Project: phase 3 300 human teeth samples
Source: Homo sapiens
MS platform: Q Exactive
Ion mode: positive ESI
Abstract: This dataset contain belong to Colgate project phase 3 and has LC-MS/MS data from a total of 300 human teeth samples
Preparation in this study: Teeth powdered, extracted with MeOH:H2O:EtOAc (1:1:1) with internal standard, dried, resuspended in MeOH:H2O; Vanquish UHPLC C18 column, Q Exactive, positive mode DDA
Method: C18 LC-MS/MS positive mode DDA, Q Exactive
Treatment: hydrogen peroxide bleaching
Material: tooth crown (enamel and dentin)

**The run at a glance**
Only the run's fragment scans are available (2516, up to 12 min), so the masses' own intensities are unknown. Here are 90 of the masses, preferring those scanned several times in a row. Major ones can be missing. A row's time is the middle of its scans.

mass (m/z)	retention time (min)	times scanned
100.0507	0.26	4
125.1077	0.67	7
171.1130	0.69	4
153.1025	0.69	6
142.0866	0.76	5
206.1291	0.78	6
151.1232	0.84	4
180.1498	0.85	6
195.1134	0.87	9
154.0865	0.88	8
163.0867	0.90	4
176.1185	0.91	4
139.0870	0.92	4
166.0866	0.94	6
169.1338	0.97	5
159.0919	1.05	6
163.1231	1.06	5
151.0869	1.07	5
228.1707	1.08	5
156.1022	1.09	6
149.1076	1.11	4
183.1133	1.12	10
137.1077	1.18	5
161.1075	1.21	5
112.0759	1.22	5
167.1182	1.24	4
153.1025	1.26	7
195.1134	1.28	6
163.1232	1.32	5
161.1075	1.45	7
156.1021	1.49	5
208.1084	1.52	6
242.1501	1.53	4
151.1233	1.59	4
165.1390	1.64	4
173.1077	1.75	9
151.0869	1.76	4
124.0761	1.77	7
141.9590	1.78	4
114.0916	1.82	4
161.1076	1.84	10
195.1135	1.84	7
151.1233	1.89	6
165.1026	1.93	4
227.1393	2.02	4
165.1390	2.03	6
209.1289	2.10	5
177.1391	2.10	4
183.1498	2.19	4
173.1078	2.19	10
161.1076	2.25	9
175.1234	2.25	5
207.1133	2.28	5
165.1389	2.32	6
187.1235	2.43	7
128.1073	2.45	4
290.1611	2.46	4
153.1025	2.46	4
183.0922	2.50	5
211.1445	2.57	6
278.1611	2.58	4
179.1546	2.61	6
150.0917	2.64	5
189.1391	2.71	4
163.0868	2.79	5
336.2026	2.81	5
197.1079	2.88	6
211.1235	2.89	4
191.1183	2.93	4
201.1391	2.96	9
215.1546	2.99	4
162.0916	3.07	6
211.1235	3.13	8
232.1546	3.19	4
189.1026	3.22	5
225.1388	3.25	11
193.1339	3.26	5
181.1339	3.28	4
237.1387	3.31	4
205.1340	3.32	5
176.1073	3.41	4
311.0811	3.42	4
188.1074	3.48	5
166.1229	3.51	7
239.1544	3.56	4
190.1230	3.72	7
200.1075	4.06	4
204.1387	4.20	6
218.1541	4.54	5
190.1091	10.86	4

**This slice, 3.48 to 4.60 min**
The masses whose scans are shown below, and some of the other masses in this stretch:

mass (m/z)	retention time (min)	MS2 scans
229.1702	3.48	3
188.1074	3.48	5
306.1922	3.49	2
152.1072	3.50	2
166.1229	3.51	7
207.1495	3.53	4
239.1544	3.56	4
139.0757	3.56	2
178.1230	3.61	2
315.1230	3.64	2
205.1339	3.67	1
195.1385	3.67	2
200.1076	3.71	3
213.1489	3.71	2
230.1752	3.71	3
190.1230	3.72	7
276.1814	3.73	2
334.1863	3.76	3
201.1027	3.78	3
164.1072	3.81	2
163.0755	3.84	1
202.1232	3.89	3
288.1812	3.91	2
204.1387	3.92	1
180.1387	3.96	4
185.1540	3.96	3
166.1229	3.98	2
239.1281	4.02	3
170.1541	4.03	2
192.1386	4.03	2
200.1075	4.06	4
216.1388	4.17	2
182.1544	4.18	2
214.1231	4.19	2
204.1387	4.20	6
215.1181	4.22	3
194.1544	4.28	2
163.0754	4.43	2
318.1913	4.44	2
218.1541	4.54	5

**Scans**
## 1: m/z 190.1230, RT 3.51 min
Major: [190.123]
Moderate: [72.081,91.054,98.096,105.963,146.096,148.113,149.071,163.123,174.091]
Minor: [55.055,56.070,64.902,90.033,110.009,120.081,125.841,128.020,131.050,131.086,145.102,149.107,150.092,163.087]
Tentative composition C12H16NO+.
Assigned peaks:
190.123 = precursor
174.091 = C11H12NO+ (CH4 lost)
150.092 = C9H12NO+ (C3H4 lost)
148.113 = C10H14N+ (C2H2O lost)
146.096 = C10H12N+ (C2H4O lost)
145.102 = C11H13+ (CH3NO lost)
131.086 = C10H11+ (C2H5NO lost)
131.050 = C9H7O+ (C3H9N lost)
120.081 = C8H10N+ (C4H6O lost)
98.096 = C6H12N+ (C6H4O lost)
91.054 = C7H7+ (C5H9NO lost)
90.033 = C6H4N+ (C6H12O lost)
72.081 = C4H10N+ (C8H6O lost)
55.055 = C4H7+ (C8H9NO lost)

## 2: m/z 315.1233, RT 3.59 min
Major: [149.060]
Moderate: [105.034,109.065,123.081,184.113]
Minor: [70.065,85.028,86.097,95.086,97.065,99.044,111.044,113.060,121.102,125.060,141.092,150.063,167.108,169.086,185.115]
[M+H]+ of C18H18O5, probably Diethylene glycol dibenzoate, O=C(OCCOCCOC(=O)c1ccccc1)c1ccccc1.
Assigned peaks:
149.060 = C9H9O2+ (C9H10O3 lost)
123.081 = C8H11O+ (C10H8O4 lost)
109.065 = C7H9O+
105.034 = C7H5O+ benzoyl
99.044 = C5H7O2+
97.065 = C6H9O+
Ranked candidates for C18H18O5 [M+H]+:
Diethylene glycol dibenzoate, O=C(OCCOCCOC(=O)c1ccccc1)c1ccccc1 0.80
other 0.20

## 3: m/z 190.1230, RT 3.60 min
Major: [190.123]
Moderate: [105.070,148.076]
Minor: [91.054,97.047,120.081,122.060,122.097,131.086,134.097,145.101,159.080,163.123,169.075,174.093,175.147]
Ion C12H16NO+, likely [M+H]+ of C12H15NO; structure open.
Assigned peaks:
190.123 = precursor
174.093 = C11H12NO+ (CH4 lost)
159.080 = C11H11O+ (CH5N lost)
148.076 = C9H10NO+ (C3H6 lost)
145.101 = C11H13+ (CH3NO lost)
134.097 = C9H12N+ (C3H4O lost)
131.086 = C10H11+ (C2H5NO lost)
122.097 = C8H12N+ (C4H4O lost)
122.060 = C7H8NO+ (C5H8 lost)
120.081 = C8H10N+ (C4H6O lost)
105.070 = C8H9+ (C4H7NO lost)
91.054 = C7H7+ (C5H9NO lost)

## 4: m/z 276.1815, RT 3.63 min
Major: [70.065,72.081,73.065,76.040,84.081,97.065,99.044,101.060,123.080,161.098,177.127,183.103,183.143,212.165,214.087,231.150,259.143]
The ion is C13H26NO5+. This scan alone may not settle the call.
Assigned peaks:
212.165 = C12H22NO2+ (CH2O2 + H2O lost)
183.103 = C10H15O3+
177.127 = C12H17O+
123.080 = C8H11O+
101.060 = C5H9O2+ (C8H17NO3 lost)
99.044 = C5H7O2+ (C8H19NO3 lost)
97.065 = C6H9O+ (C7H17NO4 lost)
73.065 = C4H9O+

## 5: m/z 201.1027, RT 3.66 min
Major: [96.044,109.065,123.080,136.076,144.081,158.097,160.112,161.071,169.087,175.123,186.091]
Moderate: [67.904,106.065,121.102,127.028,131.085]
Ion C12H13N2O+, likely [M+H]+ of C12H12N2O; structure open. This scan alone may not settle the call.
Assigned peaks:
161.071 = C9H9N2O+ (C3H4 lost)
158.097 = C11H12N+ (HNCO lost)
144.081 = C10H10N+ (C2H3NO lost)
136.076 = C8H10NO+ (C4H3N lost)
131.085 = C10H11+ (C2H2N2O lost)
123.080 = C8H11O+ (C4H2N2 lost)
109.065 = C7H9O+ (C5H4N2 lost)
106.065 = C7H8N+ (C5H5NO lost)
96.044 = C5H6NO+ (C7H7N lost)

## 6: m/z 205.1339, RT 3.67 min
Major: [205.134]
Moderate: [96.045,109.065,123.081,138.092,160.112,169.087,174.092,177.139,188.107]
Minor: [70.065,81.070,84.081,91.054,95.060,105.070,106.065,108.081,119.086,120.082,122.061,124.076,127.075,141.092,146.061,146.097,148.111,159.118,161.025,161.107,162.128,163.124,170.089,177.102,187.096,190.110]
Tentative composition C12H17N2O+.
Assigned peaks:
205.134 = precursor
190.110 = C11H14N2O+•
188.107 = C12H14NO+ (NH3 lost)
177.139 = C11H17N2+ (CO lost)
177.102 = C10H13N2O+ (C2H4 lost)
174.092 = C11H12NO+ (CH5N lost)
163.124 = C10H15N2+ (C2H2O lost)
162.128 = C11H16N+ (HNCO lost)
161.107 = C10H13N2+ (C2H4O lost)
160.112 = C11H14N+ (CH3NO lost)
148.111 = C10H14N+ (C2H3NO lost)
146.097 = C10H12N+ (C2H5NO lost)
146.061 = C9H8NO+ (C3H9N lost)
138.092 = C8H12NO+ (C4H5N lost)
124.076 = C7H10NO+ (C5H7N lost)
123.081 = C8H11O+ (C4H6N2 lost)
122.061 = C7H8NO+ (C5H9N lost)
120.082 = C8H10N+ (C4H7NO lost)
119.086 = C9H11+ (C3H6N2O lost)
109.065 = C7H9O+ (C5H8N2 lost)
108.081 = C7H10N+ (C5H7NO lost)
106.065 = C7H8N+ (C5H9NO lost)
105.070 = C8H9+ (C4H8N2O lost)
96.045 = C5H6NO+ (C7H11N lost)
95.060 = C5H7N2+ (C7H10O lost)
91.054 = C7H7+ (C5H10N2O lost)
84.081 = C5H10N+ (C7H7NO lost)
81.070 = C6H9+ (C6H8N2O lost)
70.065 = C4H8N+ (C8H9NO lost)

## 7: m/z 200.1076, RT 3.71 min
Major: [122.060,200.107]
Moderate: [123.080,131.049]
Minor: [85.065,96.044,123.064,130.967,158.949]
Tentative composition C13H14NO+.
Assigned peaks:
200.107 = precursor
131.049 = C9H7O+ (C4H7N lost)
123.080 = C8H11O+ (C5H3N lost)
122.060 = C7H8NO+ (C6H6 lost)
85.065 = C5H9O+ (C8H5N lost)

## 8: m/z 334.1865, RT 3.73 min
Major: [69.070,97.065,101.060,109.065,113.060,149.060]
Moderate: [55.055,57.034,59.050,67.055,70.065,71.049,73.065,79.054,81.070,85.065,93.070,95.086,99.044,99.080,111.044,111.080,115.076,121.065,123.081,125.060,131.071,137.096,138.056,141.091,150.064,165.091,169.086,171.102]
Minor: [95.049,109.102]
Ion C15H28NO7+, likely [M+NH4]+ of C15H24O7; structure open.
Assigned peaks:
171.102 = C9H15O3+ (C6H13NO4 lost)
169.086 = C9H13O3+ (C6H15NO4 lost)
165.091 = C10H13O2+
149.060 = C9H9O2+
141.091 = C8H13O2+ (C7H15NO5 lost)
137.096 = C9H13O+ (C6H15NO6 lost)
131.071 = C6H11O3+
125.060 = C7H9O2+
123.081 = C8H11O+
121.065 = C8H9O+
115.076 = C6H11O2+
113.060 = C6H9O2+
111.080 = C7H11O+
111.044 = C6H7O2+
109.102 = C8H13+
109.065 = C7H9O+
101.060 = C5H9O2+
99.080 = C6H11O+
99.044 = C5H7O2+
97.065 = C6H9O+
95.086 = C7H11+
95.049 = C6H7O+
93.070 = C7H9+
85.065 = C5H9O+
81.070 = C6H9+
79.054 = C6H7+
73.065 = C4H9O+
71.049 = C4H7O+
69.070 = C5H9+
67.055 = C5H7+
59.050 = C3H7O+
57.034 = C3H5O+
55.055 = C4H7+
Ranked candidates for C15H24O7 [M+NH4]+:
CC1(C)OCC(C2OC(C)(C)OC2C2OC(C)(C)OC2=O)O1 0.11
other 0.89

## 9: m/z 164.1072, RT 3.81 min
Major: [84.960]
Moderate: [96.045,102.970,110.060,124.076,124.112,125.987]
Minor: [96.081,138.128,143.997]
The ion is C10H14NO+. This scan alone may not settle the call. Some main peaks are unassigned, so the spectrum may be mixed.

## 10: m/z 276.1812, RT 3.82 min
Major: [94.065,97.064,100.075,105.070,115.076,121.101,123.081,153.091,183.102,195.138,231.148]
The ion is C13H26NO5+. This scan alone may not settle the call.
Assigned peaks:
195.138 = C12H19O2+
183.102 = C10H15O3+
123.081 = C8H11O+
121.101 = C9H13+
115.076 = C6H11O2+ (C7H15NO3 lost)
105.070 = C8H9+
97.064 = C6H9O+ (C7H17NO4 lost)

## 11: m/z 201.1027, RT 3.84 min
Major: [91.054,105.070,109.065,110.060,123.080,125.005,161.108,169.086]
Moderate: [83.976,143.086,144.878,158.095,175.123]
Ion C12H13N2O+, likely [M+H]+ of C12H12N2O; structure open.
Assigned peaks:
143.086 = C11H11+ (CH2N2O lost)
123.080 = C8H11O+ (C4H2N2 lost)
110.060 = C6H8NO+ (C6H5N lost)
109.065 = C7H9O+ (C5H4N2 lost)
105.070 = C8H9+ (C4H4N2O lost)
91.054 = C7H7+ (C5H6N2O lost)

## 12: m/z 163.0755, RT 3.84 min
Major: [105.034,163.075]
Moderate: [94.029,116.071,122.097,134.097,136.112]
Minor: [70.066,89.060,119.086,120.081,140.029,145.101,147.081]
Ion C10H11O2+, likely [M+H]+ of C10H10O2; structure open.
Assigned peaks:
163.075 = precursor
105.034 = C7H5O+ (C3H6O lost)
Ranked candidates for C10H10O2 [M+H]+:
Benzoylacetone, CC(=O)CC(=O)c1ccccc1 0.26
Allyl benzoate, C=CCOC(=O)c1ccccc1 0.14
1-hexa-1,3,5-triynoxybutan-2-ol, C#CC#CC#COCC(O)CC 0.10
other 0.50

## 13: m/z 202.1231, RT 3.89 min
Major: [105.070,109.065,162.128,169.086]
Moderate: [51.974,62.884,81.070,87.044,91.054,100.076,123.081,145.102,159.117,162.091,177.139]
Tentative composition C13H16NO+.
Assigned peaks:
162.091 = C10H12NO+ (C3H4 lost)
159.117 = C12H15+ (HNCO lost)
145.102 = C11H13+ (C2H3NO lost)
123.081 = C8H11O+ (C5H5N lost)
109.065 = C7H9O+ (C6H7N lost)
105.070 = C8H9+ (C5H7NO lost)
100.076 = C5H10NO+ (C8H6 lost)
91.054 = C7H7+ (C6H9NO lost)
81.070 = C6H9+ (C7H7NO lost)

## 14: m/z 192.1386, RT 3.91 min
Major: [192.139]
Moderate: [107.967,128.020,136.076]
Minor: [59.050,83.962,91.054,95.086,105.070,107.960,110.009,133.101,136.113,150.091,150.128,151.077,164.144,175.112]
Ion C12H18NO+, likely [M+H]+ of C12H17NO; structure open.
Assigned peaks:
192.139 = precursor
175.112 = C12H15O+ (NH3 lost)
164.144 = C11H18N+ (CO lost)
150.128 = C10H16N+ (C2H2O lost)
150.091 = C9H12NO+ (C3H6 lost)
136.113 = C9H14N+ (C3H4O lost)
136.076 = C8H10NO+ (C4H8 lost)
133.101 = C10H13+ (C2H5NO lost)
105.070 = C8H9+ (C4H9NO lost)
95.086 = C7H11+ (C5H7NO lost)
91.054 = C7H7+ (C5H11NO lost)
59.050 = C3H7O+ (C9H11N lost)

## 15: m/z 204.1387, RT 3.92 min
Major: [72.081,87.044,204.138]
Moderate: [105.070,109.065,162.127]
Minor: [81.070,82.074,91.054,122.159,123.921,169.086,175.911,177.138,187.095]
The ion is C13H18NO+.
Assigned peaks:
204.138 = precursor
162.127 = C11H16N+ (C2H2O lost)
109.065 = C7H9O+ (C6H9N lost)
105.070 = C8H9+ (C5H9NO lost)
91.054 = C7H7+ (C6H11NO lost)
81.070 = C6H9+ (C7H9NO lost)
72.081 = C4H10N+ (C9H8O lost)

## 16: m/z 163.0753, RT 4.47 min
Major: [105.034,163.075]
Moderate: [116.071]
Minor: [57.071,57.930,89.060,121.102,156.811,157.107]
The ion is C10H11O2+.
Assigned peaks:
163.075 = precursor
105.034 = C7H5O+ (C3H6O lost)
Ranked candidates for C10H10O2 [M+H]+:
Benzoylacetone, CC(=O)CC(=O)c1ccccc1 0.48
Allyl benzoate, C=CCOC(=O)c1ccccc1 0.10
other 0.42

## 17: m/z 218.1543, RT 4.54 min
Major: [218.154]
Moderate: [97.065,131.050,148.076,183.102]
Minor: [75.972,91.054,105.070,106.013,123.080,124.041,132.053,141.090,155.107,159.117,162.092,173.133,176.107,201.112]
Ion C14H20NO+, likely [M+H]+ of C14H19NO; structure open. Class: Cinnamic acids and derivatives.
Assigned peaks:
218.154 = precursor
176.107 = C11H14NO+ (C3H6 lost)
173.133 = C13H17+ (CH3NO lost)
162.092 = C10H12NO+ (C4H8 lost)
159.117 = C12H15+ (C2H5NO lost)
148.076 = C9H10NO+ (C5H10 lost)
131.050 = C9H7O+ (C5H13N lost)
123.080 = C8H11O+ (C6H9N lost)
105.070 = C8H9+ (C6H11NO lost)
97.065 = C6H9O+ (C8H11N lost)
91.054 = C7H7+ (C7H13NO lost)
Ranked candidates for C14H19NO [M+H]+:
N-(2-methylbutyl)-3-phenylprop-2-enamide, CCC(C)CNC(=O)C=Cc1ccccc1 0.17
N-pentyl-3-phenylprop-2-enamide, CCCCCNC(=O)C=Cc1ccccc1 0.12
N-(3-methylbutyl)-3-phenylprop-2-enamide, CC(C)CCNC(=O)C=Cc1ccccc1 0.06
other 0.65

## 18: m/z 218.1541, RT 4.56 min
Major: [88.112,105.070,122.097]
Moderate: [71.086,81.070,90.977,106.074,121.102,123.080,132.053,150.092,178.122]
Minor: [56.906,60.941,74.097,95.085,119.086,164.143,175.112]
Ion C14H20NO+, likely [M+H]+ of C14H19NO; structure open.
Assigned peaks:
178.122 = C11H16NO+ (C3H4 lost)
164.143 = C11H18N+ (C3H2O lost)
150.092 = C9H12NO+ (C5H8 lost)
123.080 = C8H11O+ (C6H9N lost)
122.097 = C8H12N+ (C6H8O lost)
121.102 = C9H13+ (C5H7NO lost)
119.086 = C9H11+ (C5H9NO lost)
105.070 = C8H9+ (C6H11NO lost)
95.085 = C7H11+ (C7H9NO lost)
88.112 = C5H14N+ (C9H6O lost)
81.070 = C6H9+ (C8H11NO lost)
71.086 = C5H11+ (C9H9NO lost)

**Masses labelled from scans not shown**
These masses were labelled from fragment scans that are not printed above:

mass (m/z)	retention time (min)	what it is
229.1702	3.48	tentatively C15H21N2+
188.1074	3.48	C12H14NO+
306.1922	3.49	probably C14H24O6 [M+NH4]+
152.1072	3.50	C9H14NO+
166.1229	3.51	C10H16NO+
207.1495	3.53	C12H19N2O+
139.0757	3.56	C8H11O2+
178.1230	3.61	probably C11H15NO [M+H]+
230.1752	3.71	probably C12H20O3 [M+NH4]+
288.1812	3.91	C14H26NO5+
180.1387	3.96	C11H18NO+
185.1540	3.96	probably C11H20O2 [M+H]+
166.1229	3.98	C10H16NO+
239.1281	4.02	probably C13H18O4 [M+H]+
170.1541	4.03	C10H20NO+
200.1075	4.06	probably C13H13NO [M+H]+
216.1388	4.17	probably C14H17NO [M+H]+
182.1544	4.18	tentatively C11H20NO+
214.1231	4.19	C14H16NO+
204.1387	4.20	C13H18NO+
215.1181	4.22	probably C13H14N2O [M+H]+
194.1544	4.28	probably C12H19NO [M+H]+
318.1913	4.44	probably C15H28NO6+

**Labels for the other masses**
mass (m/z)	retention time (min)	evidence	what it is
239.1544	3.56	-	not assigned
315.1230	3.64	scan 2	likely Diethylene glycol dibenzoate, C18H18O5 [M+H]+, usually a lab contaminant
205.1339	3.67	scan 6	tentatively C12H17N2O+
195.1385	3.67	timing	probably [M+H-H2O]+ of the molecule that gives 230.1752 (C12H20O3)
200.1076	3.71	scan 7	tentatively C13H14NO+
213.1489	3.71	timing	probably [M+H]+ of the molecule that gives 230.1752 (C12H20O3)
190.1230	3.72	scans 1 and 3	probably C12H15NO [M+H]+
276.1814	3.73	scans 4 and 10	probably C13H26NO5+
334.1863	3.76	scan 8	probably C15H24O7 [M+NH4]+
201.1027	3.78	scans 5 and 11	probably C12H12N2O [M+H]+
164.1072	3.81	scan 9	probably C10H14NO+ (the spectrum may be mixed)
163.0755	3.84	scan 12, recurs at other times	probably C10H10O2 [M+H]+ (perhaps background, or a peak's tail)
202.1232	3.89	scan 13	tentatively C13H16NO+
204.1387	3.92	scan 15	C13H18NO+
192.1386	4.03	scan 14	probably C12H17NO [M+H]+
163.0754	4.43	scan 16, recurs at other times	C10H11O2+ (perhaps background, or a peak's tail)
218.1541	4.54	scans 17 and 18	probably C14H19NO [M+H]+

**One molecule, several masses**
- At 3.71 min, 3 masses probably come from one molecule, C12H20O3: 230.1752 [M+NH4]+, 213.1489 [M+H]+ and 195.1385 [M+H-H2O]+.